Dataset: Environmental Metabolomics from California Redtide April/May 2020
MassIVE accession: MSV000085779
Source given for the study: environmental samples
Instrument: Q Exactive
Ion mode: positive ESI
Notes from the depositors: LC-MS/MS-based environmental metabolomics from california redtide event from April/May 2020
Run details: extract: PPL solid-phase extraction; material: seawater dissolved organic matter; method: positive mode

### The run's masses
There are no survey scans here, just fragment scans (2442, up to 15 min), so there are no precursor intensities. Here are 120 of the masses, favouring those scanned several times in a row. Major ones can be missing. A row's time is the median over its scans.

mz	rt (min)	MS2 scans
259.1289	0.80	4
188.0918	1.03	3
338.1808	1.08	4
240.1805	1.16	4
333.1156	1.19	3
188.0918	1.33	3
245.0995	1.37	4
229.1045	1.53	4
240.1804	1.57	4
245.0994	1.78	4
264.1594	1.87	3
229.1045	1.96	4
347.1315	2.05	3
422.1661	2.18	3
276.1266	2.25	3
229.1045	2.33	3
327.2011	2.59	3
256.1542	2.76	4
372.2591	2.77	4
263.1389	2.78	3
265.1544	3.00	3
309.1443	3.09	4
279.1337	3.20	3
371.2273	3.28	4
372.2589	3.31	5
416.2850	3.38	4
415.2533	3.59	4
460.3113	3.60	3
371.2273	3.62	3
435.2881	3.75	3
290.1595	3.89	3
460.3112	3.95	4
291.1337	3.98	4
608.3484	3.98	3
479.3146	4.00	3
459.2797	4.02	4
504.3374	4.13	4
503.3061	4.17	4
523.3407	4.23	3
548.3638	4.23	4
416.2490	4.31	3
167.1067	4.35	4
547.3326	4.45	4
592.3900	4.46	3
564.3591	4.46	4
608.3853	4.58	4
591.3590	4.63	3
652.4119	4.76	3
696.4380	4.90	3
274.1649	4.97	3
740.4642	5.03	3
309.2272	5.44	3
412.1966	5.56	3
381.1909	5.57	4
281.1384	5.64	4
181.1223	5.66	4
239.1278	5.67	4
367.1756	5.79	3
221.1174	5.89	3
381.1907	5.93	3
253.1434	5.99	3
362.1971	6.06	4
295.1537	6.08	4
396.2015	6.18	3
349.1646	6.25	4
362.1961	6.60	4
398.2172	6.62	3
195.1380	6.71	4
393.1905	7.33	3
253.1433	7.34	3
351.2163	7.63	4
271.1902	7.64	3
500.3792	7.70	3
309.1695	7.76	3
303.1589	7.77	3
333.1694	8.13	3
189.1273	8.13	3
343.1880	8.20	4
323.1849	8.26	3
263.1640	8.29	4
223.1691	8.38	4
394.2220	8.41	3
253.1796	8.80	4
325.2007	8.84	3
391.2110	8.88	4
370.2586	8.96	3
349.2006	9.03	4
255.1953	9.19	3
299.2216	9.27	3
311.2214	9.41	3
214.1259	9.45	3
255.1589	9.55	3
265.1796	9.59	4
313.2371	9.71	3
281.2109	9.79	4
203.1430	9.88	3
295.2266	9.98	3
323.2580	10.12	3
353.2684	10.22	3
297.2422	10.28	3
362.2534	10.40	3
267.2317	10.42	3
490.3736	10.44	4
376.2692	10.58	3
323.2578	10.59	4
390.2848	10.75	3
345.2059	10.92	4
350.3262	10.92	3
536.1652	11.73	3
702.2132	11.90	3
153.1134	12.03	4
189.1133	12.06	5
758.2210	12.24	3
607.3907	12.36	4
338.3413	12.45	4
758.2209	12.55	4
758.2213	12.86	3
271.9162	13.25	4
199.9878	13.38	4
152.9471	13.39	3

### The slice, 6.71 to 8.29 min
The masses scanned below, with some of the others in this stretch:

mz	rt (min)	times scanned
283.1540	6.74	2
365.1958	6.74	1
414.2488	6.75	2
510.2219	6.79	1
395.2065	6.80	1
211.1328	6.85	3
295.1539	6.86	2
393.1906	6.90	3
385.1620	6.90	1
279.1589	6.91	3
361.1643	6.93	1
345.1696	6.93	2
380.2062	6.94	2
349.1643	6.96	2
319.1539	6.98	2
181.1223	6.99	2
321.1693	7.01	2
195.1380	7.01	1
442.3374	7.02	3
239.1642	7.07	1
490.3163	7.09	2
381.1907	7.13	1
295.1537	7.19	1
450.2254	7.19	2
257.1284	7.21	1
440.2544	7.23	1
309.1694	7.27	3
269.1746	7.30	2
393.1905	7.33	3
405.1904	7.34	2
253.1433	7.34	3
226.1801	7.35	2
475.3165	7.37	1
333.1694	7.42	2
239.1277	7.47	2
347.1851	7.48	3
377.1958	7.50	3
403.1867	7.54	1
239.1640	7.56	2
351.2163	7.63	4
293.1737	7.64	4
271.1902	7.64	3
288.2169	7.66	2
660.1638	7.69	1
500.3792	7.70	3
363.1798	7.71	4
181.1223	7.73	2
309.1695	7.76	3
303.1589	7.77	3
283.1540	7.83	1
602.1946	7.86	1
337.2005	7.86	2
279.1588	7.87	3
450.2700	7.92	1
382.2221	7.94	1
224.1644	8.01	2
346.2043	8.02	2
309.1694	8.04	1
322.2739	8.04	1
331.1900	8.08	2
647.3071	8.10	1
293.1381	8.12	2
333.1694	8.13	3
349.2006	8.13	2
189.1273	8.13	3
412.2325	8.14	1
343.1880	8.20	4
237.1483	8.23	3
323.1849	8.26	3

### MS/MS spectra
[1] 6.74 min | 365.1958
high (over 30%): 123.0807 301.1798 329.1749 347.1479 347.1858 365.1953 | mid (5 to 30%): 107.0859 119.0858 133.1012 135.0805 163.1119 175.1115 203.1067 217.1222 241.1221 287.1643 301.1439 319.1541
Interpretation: C20H29O6+; most likely C20H28O6 as [M+H]+. No structure assigned.
Annotated peaks:
  365.1953 = precursor
  347.1858 = C20H27O5+
  329.1749 = C20H25O4+
  301.1439 = C18H21O4+
  287.1643 = C18H23O3+
  217.1222 = C14H17O2+
  203.1067 = C13H15O2+
  175.1115 = C12H15O+
  163.1119 = C11H15O+
  119.0858 = C9H11+
  107.0859 = C8H11+

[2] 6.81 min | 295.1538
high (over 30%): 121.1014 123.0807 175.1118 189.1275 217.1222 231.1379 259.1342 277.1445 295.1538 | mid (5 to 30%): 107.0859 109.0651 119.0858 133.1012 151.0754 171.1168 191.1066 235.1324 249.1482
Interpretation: C16H23O5+; most likely C16H22O5 as [M+H]+. No structure assigned.
Annotated peaks:
  295.1538 = precursor
  277.1445 = C16H21O4+
  259.1342 = C16H19O3+
  217.1222 = C14H17O2+
  191.1066 = C12H15O2+
  189.1275 = C13H17O+
  175.1118 = C12H15O+
  171.1168 = C13H15+
  151.0754 = C9H11O2+
  119.0858 = C9H11+
  109.0651 = C7H9O+
  107.0859 = C8H11+

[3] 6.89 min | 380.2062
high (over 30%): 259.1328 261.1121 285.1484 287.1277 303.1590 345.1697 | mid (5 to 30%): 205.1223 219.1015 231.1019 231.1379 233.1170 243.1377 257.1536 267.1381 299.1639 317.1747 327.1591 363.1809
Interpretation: C20H30NO6+; most likely C20H26O6 as [M+NH4]+. No structure assigned.

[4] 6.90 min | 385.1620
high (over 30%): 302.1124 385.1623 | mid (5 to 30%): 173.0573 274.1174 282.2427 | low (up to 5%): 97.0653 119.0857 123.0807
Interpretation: Elutes with scan 3, and the two masses fit one molecule, C20H26O6, as [M+NH4]+ there and [M+Na]+ here. The ion is then C20H26NaO6+.

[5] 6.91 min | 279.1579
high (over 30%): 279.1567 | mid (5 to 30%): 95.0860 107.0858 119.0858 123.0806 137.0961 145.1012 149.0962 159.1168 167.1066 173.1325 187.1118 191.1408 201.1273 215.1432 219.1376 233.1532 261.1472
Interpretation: Best ion formula, uncertain: C14H24NaO4+.
Annotated peaks:
  279.1567 = precursor
  261.1472 = C14H22NaO3+
  201.1273 = C14H17O+
  191.1408 = C11H20NaO+
  187.1118 = C13H15O+
  173.1325 = C13H17+
  167.1066 = C10H15O2+
  159.1168 = C12H15+
  149.0962 = C10H13O+
  137.0961 = C9H13O+
  119.0858 = C9H11+
  107.0858 = C8H11+
  95.0860 = C7H11+

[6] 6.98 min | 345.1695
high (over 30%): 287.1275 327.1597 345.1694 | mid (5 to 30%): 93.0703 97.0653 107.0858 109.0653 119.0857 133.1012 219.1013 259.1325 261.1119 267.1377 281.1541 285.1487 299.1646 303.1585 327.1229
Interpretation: Elutes with scan 3, and the two masses fit one molecule, C20H26O6, as [M+NH4]+ there and [M+H-H2O]+ here. So this ion is probably C20H25O5+.
Annotated peaks:
  345.1694 = precursor
  327.1597 = C20H23O4+
  299.1646 = C19H23O3+
  285.1487 = C18H21O3+
  281.1541 = C19H21O2+
  119.0857 = C9H11+
  109.0653 = C7H9O+
  107.0858 = C8H11+
  97.0653 = C6H9O+
  93.0703 = C7H9+

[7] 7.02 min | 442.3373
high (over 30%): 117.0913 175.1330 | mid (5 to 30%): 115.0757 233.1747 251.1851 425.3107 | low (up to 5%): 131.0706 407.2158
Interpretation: Likely PPG (7), CC(O)COC(C)COC(C)COC(C)COC(C)COC(C)COC(C)CO (C21H44O8, [M+NH4]+). Likely class: Organooxygen compounds.
Annotated peaks:
  233.1747 = C12H25O4+
  175.1330 = C9H19O3+
  131.0706 = C6H11O3+
  117.0913 = C6H13O2+
  115.0757 = C6H11O2+
Candidates for C21H44O8 [M+NH4]+, with the chance of each:
  PPG (7), CC(O)COC(C)COC(C)COC(C)COC(C)COC(C)COC(C)CO (73%)
  CC(O)COCC(C)OCC(C)OCC(C)OCC(C)OCC(C)OCC(C)O (4%)
  not listed (23%)

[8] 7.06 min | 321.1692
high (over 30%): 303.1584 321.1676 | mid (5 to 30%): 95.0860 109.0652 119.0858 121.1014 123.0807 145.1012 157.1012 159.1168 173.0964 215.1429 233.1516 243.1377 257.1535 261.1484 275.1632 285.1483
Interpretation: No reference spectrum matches. No formula scored well. Mass differences fit 2 H2O to 285.1483, C2H4O2 to 261.1484, CH2O2 + H2O to 257.1535, C6H10O5 to 159.1168. By mass alone: 119.0858 C9H11+, 109.0652 C7H9O+, 95.0860 C7H11+.

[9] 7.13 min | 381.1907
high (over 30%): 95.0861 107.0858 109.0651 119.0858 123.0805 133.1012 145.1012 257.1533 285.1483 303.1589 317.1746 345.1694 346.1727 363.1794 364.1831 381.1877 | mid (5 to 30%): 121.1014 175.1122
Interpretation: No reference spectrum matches. No formula scored well. By mass alone: 119.0858 C9H11+, 109.0651 C7H9O+, 107.0858 C8H11+, 95.0861 C7H11+.

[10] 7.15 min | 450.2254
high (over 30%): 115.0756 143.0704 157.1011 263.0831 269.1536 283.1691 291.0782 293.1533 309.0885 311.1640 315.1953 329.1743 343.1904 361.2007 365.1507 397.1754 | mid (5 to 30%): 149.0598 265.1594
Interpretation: Likely calcium adduct ion: CaC18H38N2O8+.

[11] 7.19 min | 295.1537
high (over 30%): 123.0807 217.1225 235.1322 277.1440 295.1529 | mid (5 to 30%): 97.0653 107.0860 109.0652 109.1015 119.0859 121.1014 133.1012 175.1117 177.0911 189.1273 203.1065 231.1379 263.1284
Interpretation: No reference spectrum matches. No formula scored well. Mass differences fit H2O to 277.1440, CH4O to 263.1284, CH2O2 + H2O to 231.1379. By mass alone: 119.0859 C9H11+, 109.1015 C8H13+, 109.0652 C7H9O+, 107.0860 C8H11+, 97.0653 C6H9O+.

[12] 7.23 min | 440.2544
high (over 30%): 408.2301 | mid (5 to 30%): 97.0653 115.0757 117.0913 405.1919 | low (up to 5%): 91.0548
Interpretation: Best ion formula, uncertain: C25H34N3O4+. The call may need more than this one scan.
Annotated peaks:
  408.2301 = C24H30N3O3+
  117.0913 = C6H13O2+
  115.0757 = C6H11O2+
  97.0653 = C6H9O+
  91.0548 = C7H7+

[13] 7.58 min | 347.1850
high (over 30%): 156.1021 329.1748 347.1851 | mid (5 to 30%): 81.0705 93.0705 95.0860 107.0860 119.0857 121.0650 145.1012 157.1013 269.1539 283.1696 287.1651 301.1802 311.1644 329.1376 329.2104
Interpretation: The ion is C20H27O5+.
Annotated peaks:
  347.1851 = precursor
  311.1644 = C20H23O3+
  301.1802 = C19H25O3+
  287.1651 = C18H23O3+
  283.1696 = C19H23O2+
  269.1539 = C18H21O2+
  157.1013 = C12H13+
  121.0650 = C8H9O+
  119.0857 = C9H11+
  107.0860 = C8H11+
  95.0860 = C7H11+
  93.0705 = C7H9+
  81.0705 = C6H9+

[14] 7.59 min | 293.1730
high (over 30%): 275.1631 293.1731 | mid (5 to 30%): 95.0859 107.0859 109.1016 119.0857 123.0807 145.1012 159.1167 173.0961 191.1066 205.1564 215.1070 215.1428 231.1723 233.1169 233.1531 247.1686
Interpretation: C15H26NaO4+; most likely C15H26O4 as [M+Na]+. No structure assigned.
Annotated peaks:
  293.1731 = precursor
  275.1631 = C15H24NaO3+
  247.1686 = C14H24NaO2+
  233.1531 = C13H22NaO2+
  231.1723 = C14H24NaO+
  205.1564 = C12H22NaO+
  191.1066 = C12H15O2+
  173.0961 = C12H13O+
  159.1167 = C12H15+
  119.0857 = C9H11+
  109.1016 = C8H13+
  107.0859 = C8H11+
  95.0859 = C7H11+

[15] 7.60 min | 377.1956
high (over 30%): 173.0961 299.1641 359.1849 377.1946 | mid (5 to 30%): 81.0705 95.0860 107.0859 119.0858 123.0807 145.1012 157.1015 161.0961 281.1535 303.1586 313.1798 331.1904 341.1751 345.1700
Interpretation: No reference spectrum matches. No formula scored well. Mass differences fit CH4O to 345.1700, 2 H2O to 341.1751, CH2O2 to 331.1904, CH2O2 + H2O to 313.1798. By mass alone: 157.1015 C12H13+, 119.0858 C9H11+, 107.0859 C8H11+, 95.0860 C7H11+, 81.0705 C6H9+.

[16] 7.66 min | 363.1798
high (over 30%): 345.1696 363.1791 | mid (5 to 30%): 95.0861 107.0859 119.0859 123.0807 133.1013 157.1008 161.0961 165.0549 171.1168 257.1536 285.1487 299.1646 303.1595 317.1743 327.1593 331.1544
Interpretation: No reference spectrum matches. No formula scored well. Mass differences fit H2O to 345.1696, 2 H2O to 327.1593, C2H4O2 to 303.1595, CH2O2 + H2O to 299.1646. By mass alone: 119.0859 C9H11+, 107.0859 C8H11+, 95.0861 C7H11+.

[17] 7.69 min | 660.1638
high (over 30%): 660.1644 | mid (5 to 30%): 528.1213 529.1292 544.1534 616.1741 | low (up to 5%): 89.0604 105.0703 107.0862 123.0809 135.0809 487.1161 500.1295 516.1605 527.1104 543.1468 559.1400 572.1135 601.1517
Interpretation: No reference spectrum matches. No formula scored well. By mass alone: 107.0862 C8H11+, 105.0703 C8H9+, 89.0604 C4H9O2+.

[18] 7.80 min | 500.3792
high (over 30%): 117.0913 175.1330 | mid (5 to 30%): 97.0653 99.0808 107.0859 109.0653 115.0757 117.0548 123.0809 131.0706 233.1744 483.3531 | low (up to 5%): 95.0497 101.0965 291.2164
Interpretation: Likely PPG (8), CC(O)COC(C)COC(C)COC(C)COC(C)COC(C)COC(C)COC(C)CO (C24H50O9, [M+NH4]+). Likely class: Organooxygen compounds.
Annotated peaks:
  483.3531 = C24H51O9+
  175.1330 = C9H19O3+
  131.0706 = C6H11O3+
  117.0913 = C6H13O2+
  117.0548 = C5H9O3+
  115.0757 = C6H11O2+
  109.0653 = C7H9O+
  107.0859 = C8H11+
  101.0965 = C6H13O+
  99.0808 = C6H11O+
  97.0653 = C6H9O+
  95.0497 = C6H7O+
Candidates for C24H50O9 [M+NH4]+, with the chance of each:
  PPG (8), CC(O)COC(C)COC(C)COC(C)COC(C)COC(C)COC(C)COC(C)CO (73%)
  OCCCOCCCOCCCOCCCOCCCOCCCOCCCOCCCO (5%)
  CC(O)COC(C)COC(C)COC(C)COCC(C)OCC(C)OCC(C)OCC(C)O (4%)
  not listed (18%)

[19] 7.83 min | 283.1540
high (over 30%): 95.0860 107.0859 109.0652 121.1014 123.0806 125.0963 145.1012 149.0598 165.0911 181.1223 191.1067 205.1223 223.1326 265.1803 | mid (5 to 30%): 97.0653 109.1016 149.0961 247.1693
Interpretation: C15H23O5+; most likely C15H22O5 as [M+H]+. No structure assigned.
Annotated peaks:
  205.1223 = C13H17O2+
  191.1067 = C12H15O2+
  181.1223 = C11H17O2+
  165.0911 = C10H13O2+
  149.0961 = C10H13O+
  149.0598 = C9H9O2+
  125.0963 = C8H13O+
  109.1016 = C8H13+
  109.0652 = C7H9O+
  107.0859 = C8H11+
  97.0653 = C6H9O+
  95.0860 = C7H11+

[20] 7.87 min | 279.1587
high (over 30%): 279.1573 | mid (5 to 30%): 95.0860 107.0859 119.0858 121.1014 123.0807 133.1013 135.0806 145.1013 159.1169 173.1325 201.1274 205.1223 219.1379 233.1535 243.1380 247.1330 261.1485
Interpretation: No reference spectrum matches. No formula scored well. Mass differences fit H2O to 261.1485, 2 H2O to 243.1380, CH2O2 to 233.1535, C2H4O2 to 219.1379. By mass alone: 119.0858 C9H11+, 107.0859 C8H11+, 95.0860 C7H11+.

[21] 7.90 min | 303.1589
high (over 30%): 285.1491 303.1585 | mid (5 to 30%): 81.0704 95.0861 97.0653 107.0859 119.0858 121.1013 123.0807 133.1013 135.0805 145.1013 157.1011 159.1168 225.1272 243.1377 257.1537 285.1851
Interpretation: Best ion formula, uncertain: C18H23O4+.
Annotated peaks:
  303.1585 = precursor
  285.1491 = C18H21O3+
  257.1537 = C17H21O2+
  159.1168 = C12H15+
  157.1011 = C12H13+
  119.0858 = C9H11+
  107.0859 = C8H11+
  97.0653 = C6H9O+
  95.0861 = C7H11+
  81.0704 = C6H9+

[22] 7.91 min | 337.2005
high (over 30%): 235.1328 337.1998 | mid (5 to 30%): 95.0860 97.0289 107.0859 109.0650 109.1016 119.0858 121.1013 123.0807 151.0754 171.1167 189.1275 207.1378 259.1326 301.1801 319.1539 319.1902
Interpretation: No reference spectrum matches. No formula scored well. Mass differences fit H2O to 319.1902, 2 H2O to 301.1801. By mass alone: 119.0858 C9H11+, 109.1016 C8H13+, 109.0650 C7H9O+, 107.0859 C8H11+, 97.0289 C5H5O2+, 95.0860 C7H11+.

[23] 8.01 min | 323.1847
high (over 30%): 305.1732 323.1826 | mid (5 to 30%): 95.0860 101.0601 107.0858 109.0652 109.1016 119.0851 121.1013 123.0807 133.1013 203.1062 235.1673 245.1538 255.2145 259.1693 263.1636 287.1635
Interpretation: Best ion formula, uncertain: C16H28NaO5+.
Annotated peaks:
  323.1826 = precursor
  305.1732 = C16H26NaO4+
  263.1636 = C14H24NaO3+
  245.1538 = C16H21O2+
  235.1673 = C13H24NaO2+
  119.0851 = C9H11+
  109.1016 = C8H13+
  109.0652 = C7H9O+
  107.0858 = C8H11+
  101.0601 = C5H9O2+
  95.0860 = C7H11+

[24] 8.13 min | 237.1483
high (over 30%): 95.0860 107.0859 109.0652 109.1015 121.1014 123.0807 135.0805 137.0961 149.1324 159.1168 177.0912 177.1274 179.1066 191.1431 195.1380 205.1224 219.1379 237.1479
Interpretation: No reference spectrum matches. No formula scored well. Mass differences fit H2O to 219.1379, C2H2O to 195.1380, CH2O2 to 191.1431, C2H4O2 to 177.1274. By mass alone: 137.0961 C9H13O+, 109.1015 C8H13+, 109.0652 C7H9O+, 107.0859 C8H11+, 95.0860 C7H11+.

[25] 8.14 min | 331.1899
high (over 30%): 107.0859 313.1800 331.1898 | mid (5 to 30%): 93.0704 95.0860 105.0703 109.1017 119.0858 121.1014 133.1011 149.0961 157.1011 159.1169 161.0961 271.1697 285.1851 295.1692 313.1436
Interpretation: The ion is C20H27O4+.
Annotated peaks:
  331.1898 = precursor
  285.1851 = C19H25O2+
  271.1697 = C18H23O2+
  161.0961 = C11H13O+
  159.1169 = C12H15+
  157.1011 = C12H13+
  149.0961 = C10H13O+
  119.0858 = C9H11+
  109.1017 = C8H13+
  107.0859 = C8H11+
  105.0703 = C8H9+
  95.0860 = C7H11+
  93.0704 = C7H9+

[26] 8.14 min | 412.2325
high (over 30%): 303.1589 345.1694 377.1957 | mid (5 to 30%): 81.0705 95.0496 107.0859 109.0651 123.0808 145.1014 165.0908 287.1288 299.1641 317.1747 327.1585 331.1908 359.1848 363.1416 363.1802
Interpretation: C21H34NO7+; most likely C21H30O7 as [M+NH4]+. No structure assigned.

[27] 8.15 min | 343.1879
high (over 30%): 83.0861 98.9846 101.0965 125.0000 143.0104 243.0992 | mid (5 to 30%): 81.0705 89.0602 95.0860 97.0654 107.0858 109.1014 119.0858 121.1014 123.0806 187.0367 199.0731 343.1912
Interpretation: [M+H]+ of C14H31O7P; best candidate, uncertain: bis(2-butoxyethyl) 2-hydroxyethyl phosphate, CCCCOCCOP(=O)(OCCO)OCCOCCCC. Likely class: Organic phosphoric acids and derivatives.
Annotated peaks:
  343.1912 = precursor
  199.0731 = C6H16O5P+
  187.0367 = C4H12O6P+
  143.0104 = C2H8O5P+
  125.0000 = C2H6O4P+
  119.0858 = C9H11+
  109.1014 = C8H13+
  107.0858 = C8H11+
  101.0965 = C6H13O+
  98.9846 = H4O4P+
  97.0654 = C6H9O+
  95.0860 = C7H11+
  89.0602 = C4H9O2+
  83.0861 = C6H11+
  81.0705 = C6H9+
Candidates for C14H31O7P [M+H]+, with the chance of each:
  bis(2-butoxyethyl) 2-hydroxyethyl phosphate, CCCCOCCOP(=O)(OCCO)OCCOCCCC (61%)
  CCCCOCCOCCOP(=O)(O)OCCOCCCC (in silico) (5%)
  not listed (34%)

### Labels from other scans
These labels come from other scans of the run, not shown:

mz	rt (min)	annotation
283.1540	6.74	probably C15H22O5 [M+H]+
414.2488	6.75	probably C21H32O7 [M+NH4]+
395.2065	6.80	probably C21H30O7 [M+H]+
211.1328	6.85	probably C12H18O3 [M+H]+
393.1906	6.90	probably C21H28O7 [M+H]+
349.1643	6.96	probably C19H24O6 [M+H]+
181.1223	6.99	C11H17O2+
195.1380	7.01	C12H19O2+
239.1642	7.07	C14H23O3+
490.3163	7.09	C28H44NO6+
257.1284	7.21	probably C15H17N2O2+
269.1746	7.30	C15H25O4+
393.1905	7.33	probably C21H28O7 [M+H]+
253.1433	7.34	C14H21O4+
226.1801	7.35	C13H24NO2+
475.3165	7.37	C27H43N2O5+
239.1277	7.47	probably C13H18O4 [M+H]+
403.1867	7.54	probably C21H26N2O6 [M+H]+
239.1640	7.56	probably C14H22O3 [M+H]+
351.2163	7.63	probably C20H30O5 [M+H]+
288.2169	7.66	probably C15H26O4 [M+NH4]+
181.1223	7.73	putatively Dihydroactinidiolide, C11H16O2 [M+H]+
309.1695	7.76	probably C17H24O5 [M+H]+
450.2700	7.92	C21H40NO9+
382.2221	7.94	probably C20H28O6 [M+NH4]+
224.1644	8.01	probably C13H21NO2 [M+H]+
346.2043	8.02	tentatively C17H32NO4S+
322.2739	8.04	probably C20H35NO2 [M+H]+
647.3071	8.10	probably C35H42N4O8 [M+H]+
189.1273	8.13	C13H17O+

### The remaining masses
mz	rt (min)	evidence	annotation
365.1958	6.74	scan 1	probably C20H28O6 [M+H]+
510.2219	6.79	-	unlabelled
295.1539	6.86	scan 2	probably C16H22O5 [M+H]+
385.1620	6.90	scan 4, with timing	probably [M+Na]+ of the molecule that gives 380.2062 (C20H26O6)
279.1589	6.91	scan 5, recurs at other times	tentatively C14H24NaO4+ (perhaps background, or a peak's tail)
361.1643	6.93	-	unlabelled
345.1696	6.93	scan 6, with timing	probably [M+H-H2O]+ of the molecule that gives 380.2062 (C20H26O6)
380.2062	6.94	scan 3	probably C20H26O6 [M+NH4]+
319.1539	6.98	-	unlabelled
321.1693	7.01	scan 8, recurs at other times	unlabelled (perhaps background, or a peak's tail)
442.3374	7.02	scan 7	likely PPG (7), C21H44O8 [M+NH4]+, usually a lab contaminant
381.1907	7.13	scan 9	unlabelled
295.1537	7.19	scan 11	unlabelled
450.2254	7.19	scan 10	probably a calcium adduct ion
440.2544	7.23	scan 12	tentatively C25H34N3O4+
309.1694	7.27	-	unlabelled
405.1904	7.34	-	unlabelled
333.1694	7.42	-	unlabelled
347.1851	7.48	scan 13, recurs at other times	C20H27O5+ (perhaps background, or a peak's tail)
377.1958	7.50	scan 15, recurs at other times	unlabelled (perhaps background, or a peak's tail)
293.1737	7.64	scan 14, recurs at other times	probably C15H26O4 [M+Na]+ (perhaps background, or a peak's tail)
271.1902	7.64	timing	probably [M+H]+ of the molecule that gives 288.2169 (C15H26O4)
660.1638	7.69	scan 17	unlabelled
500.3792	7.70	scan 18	likely PPG (8), C24H50O9 [M+NH4]+, usually a lab contaminant
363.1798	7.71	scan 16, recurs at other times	unlabelled (perhaps background, or a peak's tail)
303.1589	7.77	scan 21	tentatively C18H23O4+
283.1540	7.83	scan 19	probably C15H22O5 [M+H]+
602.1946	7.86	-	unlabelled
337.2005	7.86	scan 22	unlabelled
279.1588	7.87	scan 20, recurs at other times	unlabelled (perhaps background, or a peak's tail)
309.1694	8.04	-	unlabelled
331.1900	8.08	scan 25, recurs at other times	C20H27O4+ (perhaps background, or a peak's tail)
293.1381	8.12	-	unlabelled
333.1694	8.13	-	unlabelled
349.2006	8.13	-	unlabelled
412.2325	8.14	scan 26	probably C21H30O7 [M+NH4]+
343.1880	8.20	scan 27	tentatively bis(2-butoxyethyl) 2-hydroxyethyl phosphate, C14H31O7P [M+H]+, usually a lab contaminant
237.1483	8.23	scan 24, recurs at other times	unlabelled (perhaps background, or a peak's tail)
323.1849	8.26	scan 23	tentatively C16H28NaO5+

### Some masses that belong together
- At 6.94 min, 3 masses probably come from one molecule, C20H26O6: 380.2062 [M+NH4]+, 385.1620 [M+Na]+ and 345.1696 [M+H-H2O]+.
- At 7.66 min, 2 masses probably come from one molecule, C15H26O4: 288.2169 [M+NH4]+ and 271.1902 [M+H]+.